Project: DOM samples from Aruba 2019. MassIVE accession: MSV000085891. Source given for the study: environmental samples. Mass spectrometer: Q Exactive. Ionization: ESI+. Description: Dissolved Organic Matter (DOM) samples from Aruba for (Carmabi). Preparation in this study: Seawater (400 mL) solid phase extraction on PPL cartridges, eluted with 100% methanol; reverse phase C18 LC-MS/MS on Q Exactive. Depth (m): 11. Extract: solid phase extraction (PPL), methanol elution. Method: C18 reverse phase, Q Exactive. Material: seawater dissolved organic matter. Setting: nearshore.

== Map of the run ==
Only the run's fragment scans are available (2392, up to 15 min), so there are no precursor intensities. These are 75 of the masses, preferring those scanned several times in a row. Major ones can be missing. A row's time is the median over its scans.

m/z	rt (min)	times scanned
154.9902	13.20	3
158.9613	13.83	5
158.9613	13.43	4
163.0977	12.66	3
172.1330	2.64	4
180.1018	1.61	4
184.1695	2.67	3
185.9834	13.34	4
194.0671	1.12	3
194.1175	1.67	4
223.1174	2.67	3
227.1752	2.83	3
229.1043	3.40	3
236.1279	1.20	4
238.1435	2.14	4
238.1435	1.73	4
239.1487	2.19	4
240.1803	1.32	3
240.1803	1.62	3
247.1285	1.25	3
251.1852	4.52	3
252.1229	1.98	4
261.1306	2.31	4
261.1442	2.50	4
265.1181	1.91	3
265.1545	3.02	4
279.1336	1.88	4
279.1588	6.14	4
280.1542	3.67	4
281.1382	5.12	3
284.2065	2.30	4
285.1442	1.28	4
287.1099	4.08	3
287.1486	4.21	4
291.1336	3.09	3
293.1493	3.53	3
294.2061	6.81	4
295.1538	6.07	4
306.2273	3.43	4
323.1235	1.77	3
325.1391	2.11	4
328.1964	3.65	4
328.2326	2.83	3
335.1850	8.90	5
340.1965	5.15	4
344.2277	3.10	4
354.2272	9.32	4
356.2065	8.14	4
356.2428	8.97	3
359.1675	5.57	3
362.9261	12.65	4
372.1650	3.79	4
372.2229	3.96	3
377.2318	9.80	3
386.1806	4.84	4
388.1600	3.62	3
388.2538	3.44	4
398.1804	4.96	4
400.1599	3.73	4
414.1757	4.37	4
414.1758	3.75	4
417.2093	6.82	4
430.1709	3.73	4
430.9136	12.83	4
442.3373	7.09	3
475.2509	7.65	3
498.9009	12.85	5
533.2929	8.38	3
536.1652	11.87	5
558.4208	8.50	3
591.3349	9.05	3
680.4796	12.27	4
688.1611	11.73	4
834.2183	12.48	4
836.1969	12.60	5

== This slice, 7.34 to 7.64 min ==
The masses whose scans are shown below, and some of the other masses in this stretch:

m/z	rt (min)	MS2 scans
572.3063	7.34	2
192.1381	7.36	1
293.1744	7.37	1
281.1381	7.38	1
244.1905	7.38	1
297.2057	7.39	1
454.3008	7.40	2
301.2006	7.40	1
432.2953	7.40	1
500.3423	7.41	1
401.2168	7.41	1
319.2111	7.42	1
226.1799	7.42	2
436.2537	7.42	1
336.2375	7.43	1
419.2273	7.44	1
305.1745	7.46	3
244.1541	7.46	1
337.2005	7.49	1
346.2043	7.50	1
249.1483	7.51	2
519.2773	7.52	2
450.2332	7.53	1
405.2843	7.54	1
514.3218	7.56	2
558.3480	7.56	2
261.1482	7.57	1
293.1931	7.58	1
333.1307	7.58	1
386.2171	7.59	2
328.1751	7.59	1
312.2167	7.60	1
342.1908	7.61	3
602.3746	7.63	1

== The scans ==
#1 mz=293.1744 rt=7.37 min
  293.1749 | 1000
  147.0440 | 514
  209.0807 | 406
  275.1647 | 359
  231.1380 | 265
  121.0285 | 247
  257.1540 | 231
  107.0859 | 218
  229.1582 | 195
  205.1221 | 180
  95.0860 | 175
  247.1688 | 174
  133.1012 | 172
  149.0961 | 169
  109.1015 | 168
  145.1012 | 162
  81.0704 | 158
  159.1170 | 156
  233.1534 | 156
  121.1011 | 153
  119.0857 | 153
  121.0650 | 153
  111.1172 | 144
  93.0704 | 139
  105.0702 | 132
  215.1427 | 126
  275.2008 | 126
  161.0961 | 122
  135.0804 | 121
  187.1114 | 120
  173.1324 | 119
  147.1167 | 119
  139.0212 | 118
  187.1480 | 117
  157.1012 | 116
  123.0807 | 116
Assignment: Ion formula C17H25O4+; adduct and structure open. Confidence 0.99.
Fragment ions:
  m/z 81.0704 C6H9+
  m/z 93.0704 C7H9+
  m/z 95.0860 C7H11+ (C10H14O4 lost)
  m/z 105.0702 C8H9+ (C9H16O4 lost)
  m/z 107.0859 C8H11+ (C9H14O4 lost)
  m/z 109.1015 C8H13+ (C9H12O4 lost)
  m/z 111.1172 C8H15+ (C9H10O4 lost)
  m/z 119.0857 C9H11+ (C8H14O4 lost)
  m/z 121.0285 C7H5O2+ (C10H20O2 lost)
  m/z 121.0650 C8H9O+ (C9H16O3 lost)
  m/z 121.1011 C9H13+ (C8H12O4 lost)
  m/z 123.0807 C8H11O+ (C9H14O3 lost)
  m/z 133.1012 C10H13+ (C7H12O4 lost)
  m/z 135.0804 C9H11O+ (C8H14O3 lost)
  m/z 145.1012 C11H13+ (C6H12O4 lost)
  m/z 147.0440 C9H7O2+ (C8H18O2 lost)
  m/z 147.1167 C11H15+ (C6H10O4 lost)
  m/z 149.0961 C10H13O+ (C7H12O3 lost)
  m/z 157.1012 C12H13+ (C5H12O4 lost)
  m/z 159.1170 C12H15+ (C5H10O4 lost)
  m/z 161.0961 C11H13O+ (C6H12O3 lost)
  m/z 173.1324 C13H17+ (C4H8O4 lost)
  m/z 187.1114 C13H15O+ (C4H10O3 lost)
  m/z 187.1480 C14H19+ (C3H6O4 lost)
  m/z 205.1221 C13H17O2+ (C4H8O2 lost)
  m/z 209.0807 C11H13O4+ (C6H12 lost)
  m/z 215.1427 C15H19O+ (C2H6O3 lost)
  m/z 229.1582 C16H21O+ (CH2O2 + H2O lost)
  m/z 231.1380 C15H19O2+ (C2H6O2 lost)
  m/z 233.1534 C15H21O2+ (C2H4O2 lost)
  m/z 247.1688 C16H23O2+ (CH2O2 lost)
  m/z 257.1540 C17H21O2+ (2 H2O lost)
  m/z 275.1647 C17H23O3+ (H2O lost)
  m/z 293.1749 C17H25O4+ precursor

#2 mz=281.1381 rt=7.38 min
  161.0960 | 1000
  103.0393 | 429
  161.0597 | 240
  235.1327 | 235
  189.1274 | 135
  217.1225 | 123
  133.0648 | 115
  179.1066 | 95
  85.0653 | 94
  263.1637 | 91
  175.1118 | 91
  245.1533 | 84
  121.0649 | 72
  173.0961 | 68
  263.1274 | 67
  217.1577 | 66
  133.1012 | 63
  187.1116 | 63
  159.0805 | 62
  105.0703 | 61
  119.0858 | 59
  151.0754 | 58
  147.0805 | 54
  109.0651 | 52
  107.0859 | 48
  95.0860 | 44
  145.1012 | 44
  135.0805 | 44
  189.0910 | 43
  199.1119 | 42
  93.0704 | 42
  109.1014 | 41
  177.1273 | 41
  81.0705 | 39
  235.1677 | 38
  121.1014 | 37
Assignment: Ion formula C15H21O5+; adduct and structure open. Confidence 1.00.
Fragment ions:
  m/z 85.0653 C5H9O+ (C10H12O4 lost)
  m/z 93.0704 C7H9+ (C8H12O5 lost)
  m/z 95.0860 C7H11+ (C8H10O5 lost)
  m/z 103.0393 C4H7O3+ (C11H14O2 lost)
  m/z 105.0703 C8H9+ (C7H12O5 lost)
  m/z 107.0859 C8H11+ (C7H10O5 lost)
  m/z 109.0651 C7H9O+ (C8H12O4 lost)
  m/z 109.1014 C8H13+ (C7H8O5 lost)
  m/z 119.0858 C9H11+ (C6H10O5 lost)
  m/z 121.0649 C8H9O+ (C7H12O4 lost)
  m/z 133.0648 C9H9O+ (C6H12O4 lost)
  m/z 133.1012 C10H13+ (C5H8O5 lost)
  m/z 135.0805 C9H11O+ (C6H10O4 lost)
  m/z 145.1012 C11H13+ (C4H8O5 lost)
  m/z 147.0805 C10H11O+ (C5H10O4 lost)
  m/z 151.0754 C9H11O2+ (C6H10O3 lost)
  m/z 159.0805 C11H11O+ (C4H10O4 lost)
  m/z 161.0597 C10H9O2+ (C5H12O3 lost)
  m/z 161.0960 C11H13O+ (C4H8O4 lost)
  m/z 173.0961 C12H13O+ (C3H8O4 lost)
  m/z 175.1118 C12H15O+ (C3H6O4 lost)
  m/z 177.1273 C12H17O+ (C3H4O4 lost)
  m/z 179.1066 C11H15O2+ (C4H6O3 lost)
  m/z 187.1116 C13H15O+ (C2H6O4 lost)
  m/z 189.0910 C12H13O2+ (C3H8O3 lost)
  m/z 189.1274 C13H17O+ (C2H4O4 lost)
  m/z 199.1119 C14H15O+
  m/z 217.1225 C14H17O2+ (CH2O2 + H2O lost)
  m/z 235.1327 C14H19O3+ (CH2O2 lost)
  m/z 263.1274 C15H19O4+ (H2O lost)

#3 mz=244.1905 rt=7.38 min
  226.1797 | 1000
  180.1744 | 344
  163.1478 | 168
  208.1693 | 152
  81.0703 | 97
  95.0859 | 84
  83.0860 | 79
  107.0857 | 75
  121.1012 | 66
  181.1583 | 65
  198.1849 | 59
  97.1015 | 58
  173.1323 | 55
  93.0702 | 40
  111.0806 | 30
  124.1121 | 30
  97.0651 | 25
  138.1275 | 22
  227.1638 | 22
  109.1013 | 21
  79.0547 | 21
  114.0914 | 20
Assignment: Likely formula C13H25NO3 ([M+H]+, ion C13H26NO3+). Confidence 0.99. Class: Fatty Acyls.
Fragment ions:
  m/z 81.0703 C6H9+ (C7H17NO3 lost)
  m/z 83.0860 C6H11+ (C7H15NO3 lost)
  m/z 93.0702 C7H9+
  m/z 95.0859 C7H11+ (C6H15NO3 lost)
  m/z 97.1015 C7H13+ (C6H13NO3 lost)
  m/z 107.0857 C8H11+
  m/z 121.1012 C9H13+
  m/z 163.1478 C12H19+
  m/z 173.1323 C13H17+
  m/z 180.1744 C12H22N+ (CH2O2 + H2O lost)
  m/z 181.1583 C12H21O+ (CH5NO2 lost)
  m/z 198.1849 C12H24NO+ (CH2O2 lost)
  m/z 208.1693 C13H22NO+ (2 H2O lost)
  m/z 226.1797 C13H24NO2+ (H2O lost)
Possible structures for C13H25NO3 [M+H]+ (probability):
  13-amino-13-oxotridecanoic acid, NC(=O)CCCCCCCCCCCC(=O)O (in silico): 0.21
  not listed: 0.79

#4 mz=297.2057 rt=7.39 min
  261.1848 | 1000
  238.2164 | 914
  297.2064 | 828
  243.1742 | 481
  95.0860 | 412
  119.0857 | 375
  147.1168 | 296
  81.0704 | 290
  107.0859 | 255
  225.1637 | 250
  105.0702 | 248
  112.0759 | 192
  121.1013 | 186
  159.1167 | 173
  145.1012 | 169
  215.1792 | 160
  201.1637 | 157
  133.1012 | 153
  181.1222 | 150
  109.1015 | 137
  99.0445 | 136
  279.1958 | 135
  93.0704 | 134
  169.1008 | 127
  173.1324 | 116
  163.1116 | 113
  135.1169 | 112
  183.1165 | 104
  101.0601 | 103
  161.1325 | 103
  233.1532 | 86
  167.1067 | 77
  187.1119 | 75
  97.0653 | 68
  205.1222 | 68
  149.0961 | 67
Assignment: Ion formula C17H29O4+; adduct and structure open. Confidence 1.00.
Fragment ions:
  m/z 81.0704 C6H9+
  m/z 93.0704 C7H9+
  m/z 95.0860 C7H11+
  m/z 97.0653 C6H9O+
  m/z 99.0445 C5H7O2+ (C12H22O2 lost)
  m/z 101.0601 C5H9O2+ (C12H20O2 lost)
  m/z 105.0702 C8H9+ (C9H20O4 lost)
  m/z 107.0859 C8H11+ (C9H18O4 lost)
  m/z 109.1015 C8H13+ (C9H16O4 lost)
  m/z 119.0857 C9H11+ (C8H18O4 lost)
  m/z 121.1013 C9H13+ (C8H16O4 lost)
  m/z 133.1012 C10H13+ (C7H16O4 lost)
  m/z 135.1169 C10H15+ (C7H14O4 lost)
  m/z 145.1012 C11H13+
  m/z 147.1168 C11H15+ (C6H14O4 lost)
  m/z 149.0961 C10H13O+ (C7H16O3 lost)
  m/z 159.1167 C12H15+
  m/z 161.1325 C12H17+ (C5H12O4 lost)
  m/z 163.1116 C11H15O+ (C6H14O3 lost)
  m/z 167.1067 C10H15O2+ (C7H14O2 lost)
  m/z 181.1222 C11H17O2+ (C6H12O2 lost)
  m/z 183.1165 C14H15+
  m/z 201.1637 C15H21+
  m/z 215.1792 C16H23+
  m/z 225.1637 C17H21+
  m/z 233.1532 C15H21O2+
  m/z 243.1742 C17H23O+ (3 H2O lost)
  m/z 261.1848 C17H25O2+ (2 H2O lost)
  m/z 279.1958 C17H27O3+ (H2O lost)
  m/z 297.2064 C17H29O4+ precursor

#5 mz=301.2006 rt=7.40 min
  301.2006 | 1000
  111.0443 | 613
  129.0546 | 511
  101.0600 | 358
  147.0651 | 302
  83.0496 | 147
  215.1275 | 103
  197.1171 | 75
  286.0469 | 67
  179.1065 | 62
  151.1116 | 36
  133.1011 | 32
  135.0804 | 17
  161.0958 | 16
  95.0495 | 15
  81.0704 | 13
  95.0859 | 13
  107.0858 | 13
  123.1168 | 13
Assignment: Ion formula C16H29O5+; adduct and structure open. Confidence 0.97.
Fragment ions:
  m/z 83.0496 C5H7O+
  m/z 101.0600 C5H9O2+
  m/z 111.0443 C6H7O2+ (C10H22O3 lost)
  m/z 129.0546 C6H9O3+ (C10H20O2 lost)
  m/z 133.1011 C10H13+
  m/z 147.0651 C6H11O4+ (C10H18O lost)
  m/z 151.1116 C10H15O+ (C6H14O4 lost)
  m/z 197.1171 C11H17O3+ (C5H12O2 lost)
  m/z 215.1275 C11H19O4+ (C5H10O lost)
  m/z 301.2006 C16H29O5+ precursor

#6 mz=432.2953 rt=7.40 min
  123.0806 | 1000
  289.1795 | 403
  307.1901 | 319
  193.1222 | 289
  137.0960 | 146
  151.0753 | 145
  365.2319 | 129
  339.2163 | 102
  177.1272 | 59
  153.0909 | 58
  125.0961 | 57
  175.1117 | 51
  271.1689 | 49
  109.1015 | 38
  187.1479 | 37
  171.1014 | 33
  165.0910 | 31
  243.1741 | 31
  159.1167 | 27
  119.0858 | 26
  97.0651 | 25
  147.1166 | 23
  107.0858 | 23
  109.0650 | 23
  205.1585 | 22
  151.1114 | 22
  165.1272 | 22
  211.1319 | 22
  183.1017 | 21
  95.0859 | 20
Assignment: Likely formula C22H38O7 ([M+NH4]+, ion C22H42NO7+). Confidence 0.83.
Fragment ions:
  m/z 123.0806 C8H11O+
  m/z 125.0961 C8H13O+
  m/z 137.0960 C9H13O+
  m/z 151.0753 C9H11O2+
  m/z 153.0909 C9H13O2+
  m/z 175.1117 C12H15O+
  m/z 177.1272 C12H17O+
  m/z 193.1222 C12H17O2+
  m/z 339.2163 C19H31O5+
  m/z 365.2319 C21H33O5+
Possible structures for C22H38O7 [M+NH4]+ (probability):
  CCC1OC(=O)C(C)C(=O)C(C)CC(C)(OC)CC(C)C(=O)C(C)C(O)C1(C)O: 0.11
  COC1C(C)CC2(CO2)C(=O)C(C)C(O)C(C)C(C)OC(=O)C(C)C(OC)C1C: 0.05
  CCC1OC(=O)C(C)C(O)C(C)C2OC3(OC1(C)C(O)C3C)C(C)CC2(C)OC: 0.04
  not listed: 0.80

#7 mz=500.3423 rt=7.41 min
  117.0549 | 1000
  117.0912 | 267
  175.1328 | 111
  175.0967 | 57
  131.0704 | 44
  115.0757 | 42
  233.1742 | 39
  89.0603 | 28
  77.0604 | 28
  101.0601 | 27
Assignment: Likely formula C23H46O10 ([M+NH4]+, ion C23H50NO10+). Confidence 0.90.
Fragment ions:
  m/z 115.0757 C6H11O2+
  m/z 117.0549 C5H9O3+
  m/z 117.0912 C6H13O2+
  m/z 131.0704 C6H11O3+
  m/z 175.0967 C8H15O4+
  m/z 175.1328 C9H19O3+
Possible structures for C23H46O10 [M+NH4]+ (probability):
  CC(O)COC(C)COC(C)COC(C)COC(C)COC(C)COC(C)COCC(=O)O (in silico): 0.12
  CC(CO)OCC(C)OCC(C)OCC(C)OCC(C)OCC(C)OCC(C)OCC(=O)O (in silico): 0.04
  CC(O)COC(C)COC(C)COC(C)COC(C)COC(C)COC(C)COC(=O)CO (in silico): 0.03
  not listed: 0.81

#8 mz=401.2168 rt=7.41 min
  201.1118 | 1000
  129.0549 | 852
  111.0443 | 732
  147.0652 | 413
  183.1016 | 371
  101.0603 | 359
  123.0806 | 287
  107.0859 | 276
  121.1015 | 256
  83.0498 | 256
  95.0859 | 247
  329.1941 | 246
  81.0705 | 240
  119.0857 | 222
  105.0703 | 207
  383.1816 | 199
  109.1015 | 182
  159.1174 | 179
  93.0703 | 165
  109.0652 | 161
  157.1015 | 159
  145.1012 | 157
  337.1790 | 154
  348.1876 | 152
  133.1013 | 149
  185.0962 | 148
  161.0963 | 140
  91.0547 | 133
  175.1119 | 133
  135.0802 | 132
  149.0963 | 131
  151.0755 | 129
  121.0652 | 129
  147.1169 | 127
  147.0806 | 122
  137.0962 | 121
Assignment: Ion formula C20H33O8+; adduct and structure open. Confidence 0.99.
Fragment ions:
  m/z 81.0705 C6H9+
  m/z 83.0498 C5H7O+
  m/z 91.0547 C7H7+
  m/z 93.0703 C7H9+
  m/z 95.0859 C7H11+
  m/z 101.0603 C5H9O2+
  m/z 105.0703 C8H9+
  m/z 107.0859 C8H11+
  m/z 109.0652 C7H9O+
  m/z 109.1015 C8H13+
  m/z 111.0443 C6H7O2+
  m/z 119.0857 C9H11+
  m/z 121.0652 C8H9O+
  m/z 121.1015 C9H13+
  m/z 123.0806 C8H11O+
  m/z 129.0549 C6H9O3+
  m/z 133.1013 C10H13+
  m/z 135.0802 C9H11O+
  m/z 137.0962 C9H13O+
  m/z 145.1012 C11H13+
  m/z 147.0652 C6H11O4+
  m/z 147.0806 C10H11O+
  m/z 147.1169 C11H15+
  m/z 149.0963 C10H13O+
  m/z 151.0755 C9H11O2+
  m/z 157.1015 C12H13+
  m/z 159.1174 C12H15+
  m/z 161.0963 C11H13O+
  m/z 175.1119 C12H15O+
  m/z 183.1016 C10H15O3+
  m/z 185.0962 C13H13O+
  m/z 201.1118 C10H17O4+

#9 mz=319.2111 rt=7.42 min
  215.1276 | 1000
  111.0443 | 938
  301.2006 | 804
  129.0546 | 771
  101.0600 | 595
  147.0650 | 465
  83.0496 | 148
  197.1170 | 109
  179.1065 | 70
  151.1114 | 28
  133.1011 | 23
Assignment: Likely formula C16H30O6 ([M+H]+, ion C16H31O6+). Confidence 1.00. Class: Fatty Acyls.
Fragment ions:
  m/z 83.0496 C5H7O+
  m/z 101.0600 C5H9O2+
  m/z 111.0443 C6H7O2+
  m/z 129.0546 C6H9O3+ (C10H22O3 lost)
  m/z 147.0650 C6H11O4+ (C10H20O2 lost)
  m/z 215.1276 C11H19O4+ (C5H12O2 lost)
  m/z 301.2006 C16H29O5+ (H2O lost)
Possible structures for C16H30O6 [M+H]+ (probability):
  bis(3-hydroxy-2,2-dimethylpropyl) hexanedioate, CC(C)(CO)COC(=O)CCCCC(=O)OCC(C)(C)CO: 0.21
  bis(5-hydroxypentyl) hexanedioate, O=C(CCCCC(=O)OCCCCCO)OCCCCCO: 0.05
  not listed: 0.74

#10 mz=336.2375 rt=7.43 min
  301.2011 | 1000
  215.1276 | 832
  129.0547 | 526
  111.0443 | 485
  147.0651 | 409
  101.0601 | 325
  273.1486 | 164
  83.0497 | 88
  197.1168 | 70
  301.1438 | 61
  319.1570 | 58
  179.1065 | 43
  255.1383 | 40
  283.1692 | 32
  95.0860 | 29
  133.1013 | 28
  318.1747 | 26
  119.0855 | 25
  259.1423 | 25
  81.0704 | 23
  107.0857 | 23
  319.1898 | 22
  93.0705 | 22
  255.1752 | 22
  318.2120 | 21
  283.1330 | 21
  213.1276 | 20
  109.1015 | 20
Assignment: Comes out with scan 9, and the two masses fit one molecule, C16H30O6, as [M+H]+ there and [M+NH4]+ here. So this ion is probably C16H34NO6+.
Fragment ions:
  m/z 83.0497 C5H7O+
  m/z 101.0601 C5H9O2+
  m/z 111.0443 C6H7O2+
  m/z 129.0547 C6H9O3+
  m/z 147.0651 C6H11O4+ (C10H23NO2 lost)
  m/z 179.1065 C11H15O2+
  m/z 301.2011 C16H29O5+ (H2O + NH3 lost)
Possible structures for C16H30O6 [M+NH4]+ (probability):
  bis(5-hydroxypentyl) hexanedioate, O=C(CCCCC(=O)OCCCCCO)OCCCCCO: 0.09
  bis(3-hydroxy-2,2-dimethylpropyl) hexanedioate, CC(C)(CO)COC(=O)CCCCC(=O)OCC(C)(C)CO: 0.07
  bis(4-hydroxy-2-methylbutan-2-yl) hexanedioate, CC(C)(CCO)OC(=O)CCCCC(=O)OC(C)(C)CCO: 0.03
  not listed: 0.81

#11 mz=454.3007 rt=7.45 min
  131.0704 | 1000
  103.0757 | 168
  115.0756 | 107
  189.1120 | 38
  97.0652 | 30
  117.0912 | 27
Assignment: Tentative composition C21H44NO9+. Confidence 0.66.
Fragment ions:
  m/z 103.0757 C5H11O2+
  m/z 115.0756 C6H11O2+
  m/z 131.0704 C6H11O3+

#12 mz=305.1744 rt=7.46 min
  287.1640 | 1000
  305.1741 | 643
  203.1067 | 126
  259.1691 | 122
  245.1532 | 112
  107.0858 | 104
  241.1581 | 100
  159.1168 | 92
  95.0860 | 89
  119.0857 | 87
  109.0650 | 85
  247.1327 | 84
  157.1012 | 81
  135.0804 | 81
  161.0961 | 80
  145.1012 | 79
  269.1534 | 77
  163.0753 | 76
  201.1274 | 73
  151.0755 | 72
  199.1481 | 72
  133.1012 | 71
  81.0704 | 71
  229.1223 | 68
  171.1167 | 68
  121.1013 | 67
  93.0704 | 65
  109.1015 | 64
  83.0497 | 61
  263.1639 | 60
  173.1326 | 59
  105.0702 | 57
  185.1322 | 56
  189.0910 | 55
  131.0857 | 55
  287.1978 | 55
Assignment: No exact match. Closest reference: parthenolide, C=C1C(=O)OC2C1CCC(C)=CCCC1(C)OC21 ([M+H]+ 249.1485), shifted by +56.0262 (+C3H4O). So [M+H]+ of C18H24O4. The formula is firmer than the structure.
Fragment ions:
  m/z 81.0704 C6H9+
  m/z 93.0704 C7H9+
  m/z 95.0860 C7H11+
  m/z 105.0702 C8H9+
  m/z 107.0858 C8H11+ (C10H14O4 lost)
  m/z 109.0650 C7H9O+ (C11H16O3 lost)
  m/z 109.1015 C8H13+ (C10H12O4 lost)
  m/z 119.0857 C9H11+ (C9H14O4 lost)
  m/z 121.1013 C9H13+ (C9H12O4 lost)
  m/z 131.0857 C10H11+ (C8H14O4 lost)
  m/z 133.1012 C10H13+ (C8H12O4 lost)
  m/z 135.0804 C9H11O+ (C9H14O3 lost)
  m/z 145.1012 C11H13+ (C7H12O4 lost)
  m/z 151.0755 C9H11O2+ (C9H14O2 lost)
  m/z 157.1012 C12H13+ (C6H12O4 lost)
  m/z 159.1168 C12H15+ (C6H10O4 lost)
  m/z 161.0961 C11H13O+ (C7H12O3 lost)
  m/z 171.1167 C13H15+ (C5H10O4 lost)
  m/z 185.1322 C14H17+ (C4H8O4 lost)
  m/z 189.0910 C12H13O2+ (C6H12O2 lost)
  m/z 201.1274 C14H17O+ (C4H8O3 lost)
  m/z 203.1067 C13H15O2+ (C5H10O2 lost)
  m/z 229.1223 C15H17O2+ (C3H8O2 lost)
  m/z 241.1581 C17H21O+ (CH2O2 + H2O lost)
  m/z 245.1532 C16H21O2+ (C2H4O2 lost)
  m/z 247.1327 C15H19O3+ (C3H6O lost)
  m/z 259.1691 C17H23O2+ (CH2O2 lost)
  m/z 269.1534 C18H21O2+ (2 H2O lost)
  m/z 287.1640 C18H23O3+ (H2O lost)
  m/z 305.1741 C18H25O4+ precursor

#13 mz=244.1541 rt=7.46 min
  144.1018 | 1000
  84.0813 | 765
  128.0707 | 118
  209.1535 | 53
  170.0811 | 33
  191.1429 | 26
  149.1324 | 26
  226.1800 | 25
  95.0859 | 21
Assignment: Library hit: Icaridin acid; C12H21NO4; [M+H]+; O(C(=O)N1CCCCC1CC(=O)O)C(C)CC.
Fragment ions:
  m/z 84.0813 C5H10N+ tetrahydropyridinium (piperidine type)
  m/z 128.0707 C6H10NO2+ (C6H12O2 lost)
  m/z 144.1018 C7H14NO2+ (piece *N1CCCCC1CC(=O)O)
  m/z 170.0811 C8H12NO3+ (piece *C(=O)N1CCCCC1CC(=O)O)

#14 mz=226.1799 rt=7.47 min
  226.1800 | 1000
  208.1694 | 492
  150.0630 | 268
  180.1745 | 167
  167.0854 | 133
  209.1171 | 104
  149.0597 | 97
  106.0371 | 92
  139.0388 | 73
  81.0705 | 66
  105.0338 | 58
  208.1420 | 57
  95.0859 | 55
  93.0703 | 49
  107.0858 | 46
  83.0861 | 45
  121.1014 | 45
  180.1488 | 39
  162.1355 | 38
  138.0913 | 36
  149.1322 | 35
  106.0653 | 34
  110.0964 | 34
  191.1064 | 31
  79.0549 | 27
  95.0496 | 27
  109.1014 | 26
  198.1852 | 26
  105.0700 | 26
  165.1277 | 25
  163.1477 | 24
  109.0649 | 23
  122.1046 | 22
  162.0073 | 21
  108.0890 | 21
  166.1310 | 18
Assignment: Comes out with scan 3, and together they fit one molecule, C13H25NO3, as [M+H]+ there and [M+H-H2O]+ here. The ion is then C13H24NO2+.
Fragment ions:
  m/z 79.0549 C6H7+ (C7H17NO2 lost)
  m/z 81.0705 C6H9+ (C7H15NO2 lost)
  m/z 83.0861 C6H11+ (C7H13NO2 lost)
  m/z 93.0703 C7H9+ (C6H15NO2 lost)
  m/z 95.0496 C6H7O+ (C7H17NO lost)
  m/z 95.0859 C7H11+ (C6H13NO2 lost)
  m/z 105.0338 C7H5O+
  m/z 105.0700 C8H9+
  m/z 106.0653 C7H8N+
  m/z 107.0858 C8H11+ (C5H13NO2 lost)
  m/z 109.0649 C7H9O+ (C6H15NO lost)
  m/z 109.1014 C8H13+ (C5H11NO2 lost)
  m/z 110.0964 C7H12N+ (C6H12O2 lost)
  m/z 121.1014 C9H13+ (C4H11NO2 lost)
  m/z 138.0913 C8H12NO+ (C5H12O lost)
  m/z 149.1322 C11H17+ (C2H7NO2 lost)
  m/z 163.1477 C12H19+ (CH5NO2 lost)
  m/z 165.1277 C11H17O+ (C2H7NO lost)
  m/z 180.1745 C12H22N+ (CH2O2 lost)
  m/z 198.1852 C12H24NO+ (CO lost)
  m/z 208.1694 C13H22NO+ (H2O lost)
  m/z 226.1800 C13H24NO2+ precursor

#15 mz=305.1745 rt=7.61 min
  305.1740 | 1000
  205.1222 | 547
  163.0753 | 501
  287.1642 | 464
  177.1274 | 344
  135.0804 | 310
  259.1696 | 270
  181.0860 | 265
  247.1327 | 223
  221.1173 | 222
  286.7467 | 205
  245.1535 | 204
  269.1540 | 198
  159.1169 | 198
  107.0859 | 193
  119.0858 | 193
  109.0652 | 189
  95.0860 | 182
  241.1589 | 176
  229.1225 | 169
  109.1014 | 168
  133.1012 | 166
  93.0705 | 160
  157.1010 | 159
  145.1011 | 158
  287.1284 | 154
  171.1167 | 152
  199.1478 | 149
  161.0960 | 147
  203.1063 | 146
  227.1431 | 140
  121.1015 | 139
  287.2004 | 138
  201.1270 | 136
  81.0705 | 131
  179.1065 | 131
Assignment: Ion formula C18H25O4+; adduct and structure open. Confidence 1.00.
Fragment ions:
  m/z 81.0705 C6H9+
  m/z 93.0705 C7H9+
  m/z 95.0860 C7H11+
  m/z 107.0859 C8H11+ (C10H14O4 lost)
  m/z 109.0652 C7H9O+ (C11H16O3 lost)
  m/z 109.1014 C8H13+ (C10H12O4 lost)
  m/z 119.0858 C9H11+ (C9H14O4 lost)
  m/z 121.1015 C9H13+ (C9H12O4 lost)
  m/z 133.1012 C10H13+ (C8H12O4 lost)
  m/z 135.0804 C9H11O+ (C9H14O3 lost)
  m/z 145.1011 C11H13+ (C7H12O4 lost)
  m/z 157.1010 C12H13+ (C6H12O4 lost)
  m/z 159.1169 C12H15+ (C6H10O4 lost)
  m/z 161.0960 C11H13O+ (C7H12O3 lost)
  m/z 163.0753 C10H11O2+ (C8H14O2 lost)
  m/z 171.1167 C13H15+ (C5H10O4 lost)
  m/z 177.1274 C12H17O+ (C6H8O3 lost)
  m/z 179.1065 C11H15O2+ (C7H10O2 lost)
  m/z 181.0860 C10H13O3+ (C8H12O lost)
  m/z 199.1478 C15H19+ (C3H6O4 lost)
  m/z 201.1270 C14H17O+ (C4H8O3 lost)
  m/z 203.1063 C13H15O2+ (C5H10O2 lost)
  m/z 205.1222 C13H17O2+ (C5H8O2 lost)
  m/z 221.1173 C13H17O3+ (C5H8O lost)
  m/z 227.1431 C16H19O+ (C2H6O3 lost)
  m/z 229.1225 C15H17O2+ (C3H8O2 lost)
  m/z 241.1589 C17H21O+ (CH2O2 + H2O lost)
  m/z 245.1535 C16H21O2+ (C2H4O2 lost)
  m/z 247.1327 C15H19O3+ (C3H6O lost)
  m/z 259.1696 C17H23O2+ (CH2O2 lost)
  m/z 269.1540 C18H21O2+ (2 H2O lost)
  m/z 287.1642 C18H23O3+ (H2O lost)
  m/z 305.1740 C18H25O4+ precursor

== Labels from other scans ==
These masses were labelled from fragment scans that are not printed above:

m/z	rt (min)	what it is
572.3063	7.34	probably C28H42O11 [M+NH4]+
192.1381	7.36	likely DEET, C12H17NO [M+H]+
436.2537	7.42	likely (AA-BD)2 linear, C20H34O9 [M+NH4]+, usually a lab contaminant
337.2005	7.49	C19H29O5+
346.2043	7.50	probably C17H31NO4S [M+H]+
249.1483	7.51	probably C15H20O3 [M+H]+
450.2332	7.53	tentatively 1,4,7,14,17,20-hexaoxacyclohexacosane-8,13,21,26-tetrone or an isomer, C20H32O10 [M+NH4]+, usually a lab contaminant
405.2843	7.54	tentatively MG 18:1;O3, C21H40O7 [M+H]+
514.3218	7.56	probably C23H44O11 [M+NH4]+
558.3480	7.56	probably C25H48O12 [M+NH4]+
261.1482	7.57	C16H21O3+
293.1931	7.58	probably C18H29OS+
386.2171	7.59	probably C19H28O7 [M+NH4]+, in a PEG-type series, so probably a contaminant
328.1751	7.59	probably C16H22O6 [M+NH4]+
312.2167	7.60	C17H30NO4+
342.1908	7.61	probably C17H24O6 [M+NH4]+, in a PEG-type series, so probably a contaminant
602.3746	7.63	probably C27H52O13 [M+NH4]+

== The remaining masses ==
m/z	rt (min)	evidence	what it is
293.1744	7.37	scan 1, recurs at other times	C17H25O4+ (perhaps background, or a peak's tail)
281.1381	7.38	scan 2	C15H21O5+
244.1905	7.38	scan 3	probably C13H25NO3 [M+H]+
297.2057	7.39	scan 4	C17H29O4+
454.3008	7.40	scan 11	tentatively C21H44NO9+
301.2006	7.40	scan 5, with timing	probably [M+H-H2O]+ of the molecule that gives 319.2111 (C16H30O6)
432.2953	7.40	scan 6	probably C22H38O7 [M+NH4]+
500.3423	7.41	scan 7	probably C23H46O10 [M+NH4]+
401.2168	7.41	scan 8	C20H33O8+
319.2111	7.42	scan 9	probably C16H30O6 [M+H]+
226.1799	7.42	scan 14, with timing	probably [M+H-H2O]+ of the molecule that gives 244.1905 (C13H25NO3)
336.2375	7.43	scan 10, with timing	probably [M+NH4]+ of the molecule that gives 319.2111 (C16H30O6)
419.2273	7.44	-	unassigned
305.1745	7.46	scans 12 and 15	probably C18H24O4 [M+H]+
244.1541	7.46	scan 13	putatively Icaridin acid, C12H21NO4 [M+H]+
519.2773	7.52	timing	probably [M+Na]+ of the molecule that gives 514.3218 (C23H44O11)
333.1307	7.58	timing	probably [M+Na]+ of the molecule that gives 328.1751 (C16H22O6)

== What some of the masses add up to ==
- At 7.38 min, 2 masses probably come from one molecule, C13H25NO3: 244.1905 [M+H]+ and 226.1799 [M+H-H2O]+.
- At 7.42 min, 3 masses probably come from one molecule, C16H30O6: 319.2111 [M+H]+, 336.2375 [M+NH4]+ and 301.2006 [M+H-H2O]+.
- At 7.56 min, 2 masses probably come from one molecule, C23H44O11: 514.3218 [M+NH4]+ and 519.2773 [M+Na]+.
- At 7.59 min, 2 masses probably come from one molecule, C16H22O6: 328.1751 [M+NH4]+ and 333.1307 [M+Na]+.